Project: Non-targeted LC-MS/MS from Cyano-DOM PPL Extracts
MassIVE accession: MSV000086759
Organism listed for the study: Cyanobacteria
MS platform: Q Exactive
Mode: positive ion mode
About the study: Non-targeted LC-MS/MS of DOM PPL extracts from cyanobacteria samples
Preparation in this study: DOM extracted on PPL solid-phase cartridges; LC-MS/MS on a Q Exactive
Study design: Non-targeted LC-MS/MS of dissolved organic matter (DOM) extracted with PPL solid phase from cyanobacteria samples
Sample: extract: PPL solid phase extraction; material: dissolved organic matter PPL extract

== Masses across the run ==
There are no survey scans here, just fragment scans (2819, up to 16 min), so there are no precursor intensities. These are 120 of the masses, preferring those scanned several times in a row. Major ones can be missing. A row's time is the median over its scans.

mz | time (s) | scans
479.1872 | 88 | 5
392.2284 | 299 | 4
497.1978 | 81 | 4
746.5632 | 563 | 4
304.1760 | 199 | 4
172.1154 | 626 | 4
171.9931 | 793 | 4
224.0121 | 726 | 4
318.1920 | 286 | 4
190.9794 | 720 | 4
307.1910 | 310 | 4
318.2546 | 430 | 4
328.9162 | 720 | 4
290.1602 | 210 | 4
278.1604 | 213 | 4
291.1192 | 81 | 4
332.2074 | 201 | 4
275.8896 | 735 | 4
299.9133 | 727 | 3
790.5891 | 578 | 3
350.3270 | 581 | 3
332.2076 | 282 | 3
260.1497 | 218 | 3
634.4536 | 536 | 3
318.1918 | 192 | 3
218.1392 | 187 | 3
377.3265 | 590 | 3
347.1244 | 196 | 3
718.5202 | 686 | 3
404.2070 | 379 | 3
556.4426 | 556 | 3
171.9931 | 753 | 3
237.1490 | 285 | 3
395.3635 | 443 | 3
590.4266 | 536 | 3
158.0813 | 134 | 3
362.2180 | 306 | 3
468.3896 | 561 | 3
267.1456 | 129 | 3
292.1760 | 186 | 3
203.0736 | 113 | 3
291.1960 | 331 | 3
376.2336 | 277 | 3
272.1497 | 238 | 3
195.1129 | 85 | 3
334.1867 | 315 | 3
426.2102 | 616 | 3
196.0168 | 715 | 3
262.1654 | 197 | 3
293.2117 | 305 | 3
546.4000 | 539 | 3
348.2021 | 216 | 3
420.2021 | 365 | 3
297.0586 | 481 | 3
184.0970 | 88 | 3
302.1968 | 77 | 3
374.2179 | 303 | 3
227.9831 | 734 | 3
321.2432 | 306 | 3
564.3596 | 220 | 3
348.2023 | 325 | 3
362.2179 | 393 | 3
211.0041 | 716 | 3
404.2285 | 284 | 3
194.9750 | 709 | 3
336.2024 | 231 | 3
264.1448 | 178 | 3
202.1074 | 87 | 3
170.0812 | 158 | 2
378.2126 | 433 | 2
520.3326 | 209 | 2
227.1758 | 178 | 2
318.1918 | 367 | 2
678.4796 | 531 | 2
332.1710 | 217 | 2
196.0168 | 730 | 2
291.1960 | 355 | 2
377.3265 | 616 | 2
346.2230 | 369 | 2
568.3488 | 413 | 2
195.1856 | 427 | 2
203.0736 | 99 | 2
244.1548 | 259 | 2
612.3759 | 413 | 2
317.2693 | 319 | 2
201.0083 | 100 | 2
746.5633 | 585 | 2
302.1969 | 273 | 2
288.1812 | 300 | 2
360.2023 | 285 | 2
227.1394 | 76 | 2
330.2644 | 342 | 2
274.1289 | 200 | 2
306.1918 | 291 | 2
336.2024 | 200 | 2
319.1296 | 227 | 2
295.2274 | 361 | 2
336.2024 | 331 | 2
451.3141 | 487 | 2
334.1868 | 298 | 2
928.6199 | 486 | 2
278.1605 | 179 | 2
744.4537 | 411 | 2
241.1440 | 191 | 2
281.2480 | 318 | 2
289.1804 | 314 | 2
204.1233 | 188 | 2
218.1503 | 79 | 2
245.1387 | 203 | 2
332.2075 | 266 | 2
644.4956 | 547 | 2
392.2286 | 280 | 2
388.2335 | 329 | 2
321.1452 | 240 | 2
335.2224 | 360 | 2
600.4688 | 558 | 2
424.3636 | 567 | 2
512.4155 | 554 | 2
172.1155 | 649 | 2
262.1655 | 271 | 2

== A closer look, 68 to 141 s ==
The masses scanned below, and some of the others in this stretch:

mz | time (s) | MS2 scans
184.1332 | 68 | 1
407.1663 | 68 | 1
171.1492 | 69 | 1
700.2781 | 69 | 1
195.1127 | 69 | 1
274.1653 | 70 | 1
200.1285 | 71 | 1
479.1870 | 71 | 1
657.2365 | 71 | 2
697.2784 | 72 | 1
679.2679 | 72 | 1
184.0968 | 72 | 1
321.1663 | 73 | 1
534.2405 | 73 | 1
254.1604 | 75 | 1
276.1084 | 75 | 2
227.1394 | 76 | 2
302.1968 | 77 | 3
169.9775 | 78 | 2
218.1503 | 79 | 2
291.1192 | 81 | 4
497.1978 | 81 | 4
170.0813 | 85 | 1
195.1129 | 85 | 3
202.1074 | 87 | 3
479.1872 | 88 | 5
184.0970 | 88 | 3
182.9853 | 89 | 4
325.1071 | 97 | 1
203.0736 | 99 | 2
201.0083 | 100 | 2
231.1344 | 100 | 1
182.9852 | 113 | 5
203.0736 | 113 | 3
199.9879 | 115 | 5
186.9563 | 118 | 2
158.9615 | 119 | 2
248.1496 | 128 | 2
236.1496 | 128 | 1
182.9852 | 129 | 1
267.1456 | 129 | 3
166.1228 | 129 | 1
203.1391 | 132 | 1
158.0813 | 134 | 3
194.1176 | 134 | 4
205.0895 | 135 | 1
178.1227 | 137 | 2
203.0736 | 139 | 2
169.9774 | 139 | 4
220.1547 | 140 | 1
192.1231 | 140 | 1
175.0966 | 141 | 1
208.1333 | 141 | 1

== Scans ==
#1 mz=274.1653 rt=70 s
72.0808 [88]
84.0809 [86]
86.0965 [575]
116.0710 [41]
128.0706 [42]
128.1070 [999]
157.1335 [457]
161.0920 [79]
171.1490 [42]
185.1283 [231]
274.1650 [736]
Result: Best ion formula, uncertain: C13H24NO5+. Estimated probability 0.65.
Fragment ions:
- m/z 274.1650 precursor
- m/z 128.1070 C7H14NO+
- m/z 128.0706 C6H10NO2+
- m/z 116.0710 C5H10NO2+
- m/z 86.0965 C5H12N+
- m/z 84.0809 C5H10N+
- m/z 72.0808 C4H10N+

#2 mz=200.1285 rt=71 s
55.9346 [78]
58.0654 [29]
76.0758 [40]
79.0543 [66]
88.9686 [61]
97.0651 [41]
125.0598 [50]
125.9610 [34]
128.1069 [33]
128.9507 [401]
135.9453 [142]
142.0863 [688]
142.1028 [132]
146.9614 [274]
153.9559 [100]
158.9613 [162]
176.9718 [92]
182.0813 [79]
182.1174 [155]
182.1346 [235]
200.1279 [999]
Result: Ion C10H18NO3+, likely [M+H]+ of C10H17NO3; structure open.

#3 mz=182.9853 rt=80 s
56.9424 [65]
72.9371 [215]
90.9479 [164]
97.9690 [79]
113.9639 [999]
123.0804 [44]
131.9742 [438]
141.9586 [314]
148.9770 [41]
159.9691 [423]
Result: Reads as inorganic or metal-containing ion. Estimated probability 0.80.

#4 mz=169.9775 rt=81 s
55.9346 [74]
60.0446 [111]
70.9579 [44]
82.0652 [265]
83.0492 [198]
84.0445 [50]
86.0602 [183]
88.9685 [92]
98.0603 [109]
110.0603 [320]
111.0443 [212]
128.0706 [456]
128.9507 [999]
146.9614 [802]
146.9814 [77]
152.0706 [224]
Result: Likely iron adduct ion: FeC4H6N2O2+. Estimated probability 0.73.

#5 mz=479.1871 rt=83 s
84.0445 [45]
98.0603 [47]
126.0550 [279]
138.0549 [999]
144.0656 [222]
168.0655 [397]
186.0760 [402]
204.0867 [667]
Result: Likely (NAG)(NAM)-None, CC(=O)NC1C(OC2C(CO)OC(O)C(NC(C)=O)C2OC(C)C(=O)O)OC(CO)C(O)C1O or a close isomer (C19H32N2O13, [M+H-H2O]+). Estimated probability 0.82.
Fragment ions:
- m/z 204.0867 C8H14NO5+
- m/z 186.0760 C8H12NO4+
- m/z 168.0655 C8H10NO3+
- m/z 144.0656 C6H10NO3+
- m/z 138.0549 C7H8NO2+
- m/z 126.0550 C6H8NO2+
- m/z 98.0603 C5H8NO+
- m/z 84.0445 C4H6NO+
Chance of each structure:
- (NAG)(NAM)-None, CC(=O)NC1C(OC2C(CO)OC(O)C(NC(C)=O)C2OC(C)C(=O)O)OC(CO)C(O)C1O as [M+H-H2O]+: 48%
- (NAG)(anNAM)-None, CC(=O)NC1C(OC2C3COC(O3)C(NC(C)=O)C2OC(C)C(=O)O)OC(CO)C(O)C1O as [M+H]+: 7%
- beta-MurNAc-(1->4)-GlcpNAc, CC(=O)NC1C(O)OC(CO)C(OC2OC(CO)C(O)C(OC(C)C(=O)O)C2NC(C)=O)C1O as [M+H-H2O]+: 7%
- CC(=O)NC1C(OC(=O)C(C)OC2C(O)C(CO)OC(O)C2NC(C)=O)OC(CO)C(O)C1O as [M+H-H2O]+: 3%
- other: 35%

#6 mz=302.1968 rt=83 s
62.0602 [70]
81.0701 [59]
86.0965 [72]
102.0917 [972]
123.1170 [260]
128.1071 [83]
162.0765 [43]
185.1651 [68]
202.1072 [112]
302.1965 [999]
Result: Tentatively CC1(C)CC(OC(=O)CCC(=O)O)CC(C)(C)N1CCO or a related isomer (C15H27NO5, [M+H]+). Estimated probability 0.52.
Fragment ions:
- m/z 302.1965 precursor
- m/z 202.1072 C9H16NO4+
- m/z 162.0765 C6H12NO4+
- m/z 128.1071 C7H14NO+
- m/z 123.1170 C9H15+
- m/z 102.0917 C5H12NO+
- m/z 86.0965 C5H12N+
- m/z 81.0701 C6H9+
- m/z 62.0602 C2H8NO+
Chance of each structure for C15H27NO5 [M+H]+:
- CC1(C)CC(OC(=O)CCC(=O)O)CC(C)(C)N1CCO: 37%
- CC1(C)CC(O)CC(C)(C)N1CCOC(=O)CCC(=O)O: 5%
- CCON1C(C)(C)CC(OC(=O)CCC(=O)O)CC1(C)C: 4%
- CC(O)N1C(C)(C)CC(OC(=O)CCC(=O)O)CC1(C)C: 3%
- other: 51%

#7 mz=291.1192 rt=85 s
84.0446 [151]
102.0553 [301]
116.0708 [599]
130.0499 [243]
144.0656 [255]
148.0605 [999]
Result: Tentatively CC(O)C(=O)NC(C)C(=O)NC(CCC(=O)O)C(=O)O or a related isomer (C11H18N2O7, [M+H]+). Estimated probability 0.69.
Fragment ions:
- m/z 148.0605 C5H10NO4+
- m/z 144.0656 C6H10NO3+
- m/z 130.0499 C5H8NO3+
- m/z 116.0708 C5H10NO2+
- m/z 102.0553 C4H8NO2+
- m/z 84.0446 C4H6NO+

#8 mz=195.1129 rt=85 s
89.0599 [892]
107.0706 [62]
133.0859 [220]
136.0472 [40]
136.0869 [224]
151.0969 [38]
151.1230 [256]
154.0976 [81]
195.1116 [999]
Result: Best ion formula, uncertain: C10H15N2O2+. Estimated probability 0.84.
Fragment ions:
- m/z 195.1116 precursor
- m/z 151.1230 C9H15N2+ (loss of CO2)

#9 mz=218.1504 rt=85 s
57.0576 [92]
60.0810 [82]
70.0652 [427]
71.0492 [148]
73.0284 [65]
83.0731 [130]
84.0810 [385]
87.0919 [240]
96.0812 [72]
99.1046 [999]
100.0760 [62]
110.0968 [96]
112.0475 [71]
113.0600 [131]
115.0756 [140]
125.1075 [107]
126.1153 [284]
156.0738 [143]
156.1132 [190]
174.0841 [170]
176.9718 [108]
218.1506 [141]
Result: Best ion formula, uncertain: C9H20N3O3+. Estimated probability 0.55.
Fragment ions:
- m/z 218.1506 precursor
- m/z 156.1132 C7H14N3O+ (loss of C2H6O2)
- m/z 125.1075 C7H13N2+ (loss of C2H7NO3)
- m/z 115.0756 C6H11O2+
- m/z 113.0600 C6H9O2+
- m/z 110.0968 C7H12N+
- m/z 100.0760 C5H10NO+
- m/z 96.0812 C6H10N+
- m/z 87.0919 C4H11N2+
- m/z 84.0810 C5H10N+
- m/z 73.0284 C3H5O2+
- m/z 71.0492 C4H7O+
- m/z 70.0652 C4H8N+
- m/z 60.0810 C3H10N+

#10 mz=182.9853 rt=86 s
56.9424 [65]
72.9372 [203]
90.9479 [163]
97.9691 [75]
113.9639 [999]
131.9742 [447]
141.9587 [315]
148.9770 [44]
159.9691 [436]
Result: Reads as inorganic or metal-containing ion. Estimated probability 0.80.

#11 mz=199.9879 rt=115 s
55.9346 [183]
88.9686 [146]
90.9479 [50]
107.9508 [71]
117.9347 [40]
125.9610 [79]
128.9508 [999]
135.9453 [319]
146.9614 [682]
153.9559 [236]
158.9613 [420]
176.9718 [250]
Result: Reads as inorganic or metal-containing ion. Estimated probability 0.80.

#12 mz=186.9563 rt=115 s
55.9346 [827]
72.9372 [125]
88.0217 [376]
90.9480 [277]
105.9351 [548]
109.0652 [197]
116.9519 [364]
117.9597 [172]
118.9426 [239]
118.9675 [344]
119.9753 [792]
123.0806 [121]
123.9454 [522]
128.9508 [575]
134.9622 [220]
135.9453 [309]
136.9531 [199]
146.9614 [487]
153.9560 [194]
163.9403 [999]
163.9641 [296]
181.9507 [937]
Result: Reads as inorganic or metal-containing ion. Estimated probability 0.80.

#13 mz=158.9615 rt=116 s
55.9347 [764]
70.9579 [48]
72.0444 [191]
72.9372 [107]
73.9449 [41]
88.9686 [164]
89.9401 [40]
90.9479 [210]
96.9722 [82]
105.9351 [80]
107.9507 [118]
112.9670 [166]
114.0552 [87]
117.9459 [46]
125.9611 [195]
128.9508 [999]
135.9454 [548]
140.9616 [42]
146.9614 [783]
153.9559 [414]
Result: Reads as salt cluster ion. Estimated probability 0.80.

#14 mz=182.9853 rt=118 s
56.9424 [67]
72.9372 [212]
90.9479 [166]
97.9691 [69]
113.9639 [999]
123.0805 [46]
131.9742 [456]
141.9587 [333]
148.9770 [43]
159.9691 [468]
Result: Reads as inorganic or metal-containing ion. Estimated probability 0.80.

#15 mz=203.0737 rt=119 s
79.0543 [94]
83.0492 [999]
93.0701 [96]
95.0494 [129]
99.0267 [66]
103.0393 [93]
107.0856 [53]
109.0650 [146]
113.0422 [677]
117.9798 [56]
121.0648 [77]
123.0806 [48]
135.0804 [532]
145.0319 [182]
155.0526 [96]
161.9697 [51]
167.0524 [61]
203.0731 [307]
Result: Formula candidates: C9H15O3S+, score 0.81. If C9H15O3S+: peaks explained: 167.0524 C9H11OS+, 155.0526 C8H11OS+, 145.0319 C6H9O2S+, 135.0804 C9H11O+, 123.0806 C8H11O+, 121.0648 C8H9O+, 113.0422 C6H9S+, 109.0650 C7H9O+, 107.0856 C8H11+, 103.0393 C4H7O3+, 99.0267 C5H7S+, 95.0494 C6H7O+, 93.0701 C7H9+, 83.0492 C5H7O+, 79.0543 C6H7+.

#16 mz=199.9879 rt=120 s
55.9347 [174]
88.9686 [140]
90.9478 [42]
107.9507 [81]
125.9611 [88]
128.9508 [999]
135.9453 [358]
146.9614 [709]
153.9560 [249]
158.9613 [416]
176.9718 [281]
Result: Reads as inorganic or metal-containing ion. Estimated probability 0.80.

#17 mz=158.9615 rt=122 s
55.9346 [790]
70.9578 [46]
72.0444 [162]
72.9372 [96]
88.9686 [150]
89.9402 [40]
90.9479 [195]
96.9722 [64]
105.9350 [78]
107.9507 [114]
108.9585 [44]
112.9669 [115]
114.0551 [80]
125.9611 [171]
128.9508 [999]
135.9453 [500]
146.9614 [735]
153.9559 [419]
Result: Reads as salt cluster ion. Estimated probability 0.80.

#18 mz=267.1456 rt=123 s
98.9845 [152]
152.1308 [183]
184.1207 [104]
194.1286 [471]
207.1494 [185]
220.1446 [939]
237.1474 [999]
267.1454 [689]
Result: Formula candidates: C12H19N4O3+, score 0.48.

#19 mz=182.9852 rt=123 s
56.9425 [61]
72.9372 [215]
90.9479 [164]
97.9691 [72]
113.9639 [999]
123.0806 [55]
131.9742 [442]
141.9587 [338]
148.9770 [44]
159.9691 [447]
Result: Reads as inorganic or metal-containing ion. Estimated probability 0.80.

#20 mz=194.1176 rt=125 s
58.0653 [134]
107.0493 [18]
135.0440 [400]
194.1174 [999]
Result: Tentatively (4-carboxyphenyl)methyl-trimethylazanium, C[N+](C)(C)Cc1ccc(C(=O)O)cc1 or a related isomer (C11H16NO2, [M]+). Estimated probability 0.52.
Fragment ions:
- m/z 194.1174 precursor
- m/z 135.0440 C8H7O2+ (loss of C3H9N)
- m/z 107.0493 C7H7O+ (loss of C4H9NO)
- m/z 58.0653 C3H8N+
Chance of each structure for C11H16NO2 [M]+:
- (4-carboxyphenyl)methyl-trimethylazanium, C[N+](C)(C)Cc1ccc(C(=O)O)cc1: 35%
- (3-carboxyphenyl)methyl-trimethylazanium, C[N+](C)(C)Cc1cccc(C(=O)O)c1: 6%
- other: 59%

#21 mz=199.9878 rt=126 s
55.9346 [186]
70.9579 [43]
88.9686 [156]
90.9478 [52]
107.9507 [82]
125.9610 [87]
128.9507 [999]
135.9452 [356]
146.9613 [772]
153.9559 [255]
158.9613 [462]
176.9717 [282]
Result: Reads as inorganic or metal-containing ion. Estimated probability 0.80.

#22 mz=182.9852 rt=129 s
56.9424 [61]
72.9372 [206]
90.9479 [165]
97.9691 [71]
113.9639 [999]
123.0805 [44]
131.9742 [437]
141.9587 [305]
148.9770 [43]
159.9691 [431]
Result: Reads as inorganic or metal-containing ion. Estimated probability 0.80.

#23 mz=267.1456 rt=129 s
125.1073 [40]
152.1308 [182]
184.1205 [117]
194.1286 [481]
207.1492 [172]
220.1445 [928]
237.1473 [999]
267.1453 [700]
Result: Best ion formula, uncertain: C11H23O7+. A better scan would help confirm this. Much of the strong signal is not assigned to this ion.

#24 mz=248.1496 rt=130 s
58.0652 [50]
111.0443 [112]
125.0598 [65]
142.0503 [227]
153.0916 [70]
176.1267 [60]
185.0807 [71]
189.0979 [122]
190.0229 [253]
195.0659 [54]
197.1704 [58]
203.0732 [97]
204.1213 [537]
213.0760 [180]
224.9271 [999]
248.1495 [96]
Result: The ion is C11H22NO5+. A better scan would help confirm this.

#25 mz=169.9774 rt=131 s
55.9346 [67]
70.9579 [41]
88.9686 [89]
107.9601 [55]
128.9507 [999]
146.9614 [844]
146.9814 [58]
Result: Reads as inorganic or metal-containing ion. Estimated probability 0.80.

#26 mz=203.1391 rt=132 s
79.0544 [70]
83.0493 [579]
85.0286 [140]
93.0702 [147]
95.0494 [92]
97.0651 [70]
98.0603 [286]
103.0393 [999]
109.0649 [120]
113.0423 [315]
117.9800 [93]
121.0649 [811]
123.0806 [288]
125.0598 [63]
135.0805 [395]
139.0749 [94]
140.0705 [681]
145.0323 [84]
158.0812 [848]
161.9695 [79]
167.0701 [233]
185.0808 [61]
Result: Ion C9H19N2O3+, likely [M+NH4]+ of C9H15NO3; structure open. Estimated probability 0.78.
Fragment ions:
- m/z 158.0812 C7H12NO3+ (loss of C2H7N)
- m/z 140.0705 C7H10NO2+
- m/z 139.0749 C8H11O2+
- m/z 125.0598 C7H9O2+
- m/z 123.0806 C8H11O+
- m/z 121.0649 C8H9O+
- m/z 109.0649 C7H9O+
- m/z 103.0393 C4H7O3+
- m/z 98.0603 C5H8NO+
- m/z 97.0651 C6H9O+
- m/z 95.0494 C6H7O+
- m/z 93.0702 C7H9+
- m/z 85.0286 C4H5O2+
- m/z 83.0493 C5H7O+
- m/z 79.0544 C6H7+

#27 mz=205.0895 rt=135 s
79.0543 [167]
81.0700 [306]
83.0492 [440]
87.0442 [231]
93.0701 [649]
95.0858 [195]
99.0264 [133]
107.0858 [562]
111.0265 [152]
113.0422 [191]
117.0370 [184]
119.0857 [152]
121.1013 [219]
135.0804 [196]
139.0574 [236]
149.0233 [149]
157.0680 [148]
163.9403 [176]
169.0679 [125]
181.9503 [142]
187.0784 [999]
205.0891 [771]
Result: Ion C9H17O3S+, likely [M+H]+ of C9H16O3S; structure open. Estimated probability 0.82.
Fragment ions:
- m/z 205.0891 precursor
- m/z 187.0784 C9H15O2S+ (loss of H2O)
- m/z 169.0679 C9H13OS+ (loss of 2 H2O)
- m/z 157.0680 C8H13OS+ (loss of CH4O2)
- m/z 139.0574 C8H11S+
- m/z 135.0804 C9H11O+
- m/z 121.1013 C9H13+
- m/z 119.0857 C9H11+
- m/z 117.0370 C5H9OS+ (loss of C4H8O2)
- m/z 113.0422 C6H9S+ (loss of C3H8O3)
- m/z 111.0265 C6H7S+
- m/z 107.0858 C8H11+
- m/z 99.0264 C5H7S+
- m/z 95.0858 C7H11+
- m/z 93.0701 C7H9+
- m/z 87.0442 C4H7O2+
- m/z 83.0492 C5H7O+
- m/z 81.0700 C6H9+
- m/z 79.0543 C6H7+

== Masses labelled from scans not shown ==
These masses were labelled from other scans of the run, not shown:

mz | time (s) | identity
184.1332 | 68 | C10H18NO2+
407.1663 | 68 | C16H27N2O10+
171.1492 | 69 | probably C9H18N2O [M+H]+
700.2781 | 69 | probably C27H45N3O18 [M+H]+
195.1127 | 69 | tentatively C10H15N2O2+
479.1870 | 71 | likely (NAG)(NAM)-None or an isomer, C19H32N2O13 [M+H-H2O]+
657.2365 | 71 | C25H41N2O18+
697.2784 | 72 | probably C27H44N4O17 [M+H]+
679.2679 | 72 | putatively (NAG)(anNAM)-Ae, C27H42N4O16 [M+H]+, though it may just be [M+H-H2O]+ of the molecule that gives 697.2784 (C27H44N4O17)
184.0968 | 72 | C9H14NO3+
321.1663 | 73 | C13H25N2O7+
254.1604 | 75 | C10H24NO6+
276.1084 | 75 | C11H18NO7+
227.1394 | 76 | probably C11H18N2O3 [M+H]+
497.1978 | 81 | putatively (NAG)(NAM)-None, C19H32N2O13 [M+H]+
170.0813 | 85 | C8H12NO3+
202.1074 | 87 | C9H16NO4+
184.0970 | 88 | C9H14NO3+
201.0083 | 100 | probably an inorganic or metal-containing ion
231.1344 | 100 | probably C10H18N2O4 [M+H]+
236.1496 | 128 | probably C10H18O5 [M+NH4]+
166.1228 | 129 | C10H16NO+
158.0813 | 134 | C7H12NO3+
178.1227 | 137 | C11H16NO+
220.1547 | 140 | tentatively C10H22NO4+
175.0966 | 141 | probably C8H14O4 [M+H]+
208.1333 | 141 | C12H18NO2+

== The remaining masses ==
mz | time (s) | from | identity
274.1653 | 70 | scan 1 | tentatively C13H24NO5+
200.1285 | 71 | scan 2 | probably C10H17NO3 [M+H]+
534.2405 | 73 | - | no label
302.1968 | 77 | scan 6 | tentatively CC1(C)CC(OC(=O)CCC(=O)O)CC(C)(C)N1CCO or an isomer, C15H27NO5 [M+H]+, usually a lab contaminant
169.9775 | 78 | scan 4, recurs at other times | probably an iron adduct ion (perhaps background, or a peak's tail)
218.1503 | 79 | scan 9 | tentatively C9H20N3O3+
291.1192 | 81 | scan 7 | tentatively CC(O)C(=O)NC(C)C(=O)NC(CCC(=O)O)C(=O)O or an isomer, C11H18N2O7 [M+H]+
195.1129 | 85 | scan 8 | tentatively C10H15N2O2+
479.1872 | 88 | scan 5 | likely (NAG)(NAM)-None or an isomer, C19H32N2O13 [M+H-H2O]+
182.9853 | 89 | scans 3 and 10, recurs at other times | probably an inorganic or metal-containing ion (perhaps background, or a peak's tail)
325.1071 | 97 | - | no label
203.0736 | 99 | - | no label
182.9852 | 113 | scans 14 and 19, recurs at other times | probably an inorganic or metal-containing ion (perhaps background, or a peak's tail)
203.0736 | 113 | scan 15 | no label
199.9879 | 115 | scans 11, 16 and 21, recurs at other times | probably an inorganic or metal-containing ion (perhaps background, or a peak's tail)
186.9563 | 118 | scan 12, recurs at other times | probably an inorganic or metal-containing ion (perhaps background, or a peak's tail)
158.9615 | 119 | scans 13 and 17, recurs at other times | probably a salt cluster ion (perhaps background, or a peak's tail)
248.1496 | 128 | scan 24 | probably C11H22NO5+
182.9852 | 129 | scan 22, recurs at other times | probably an inorganic or metal-containing ion (perhaps background, or a peak's tail)
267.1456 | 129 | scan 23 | tentatively C11H23O7+ (the spectrum may be mixed)
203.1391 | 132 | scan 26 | probably C9H15NO3 [M+NH4]+
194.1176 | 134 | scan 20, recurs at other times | tentatively (4-carboxyphenyl)methyl-trimethylazanium or an isomer, C11H16NO2 [M]+, usually a lab contaminant (perhaps background, or a peak's tail)
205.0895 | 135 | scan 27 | probably C9H16O3S [M+H]+
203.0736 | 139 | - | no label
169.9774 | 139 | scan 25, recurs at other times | probably an inorganic or metal-containing ion (perhaps background, or a peak's tail)
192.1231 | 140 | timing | probably [M+NH4]+ of the molecule that gives 175.0966 (C8H14O4)

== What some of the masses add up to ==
- At 141 s, 2 masses probably come from one molecule, C8H14O4: 175.0966 [M+H]+ and 192.1231 [M+NH4]+.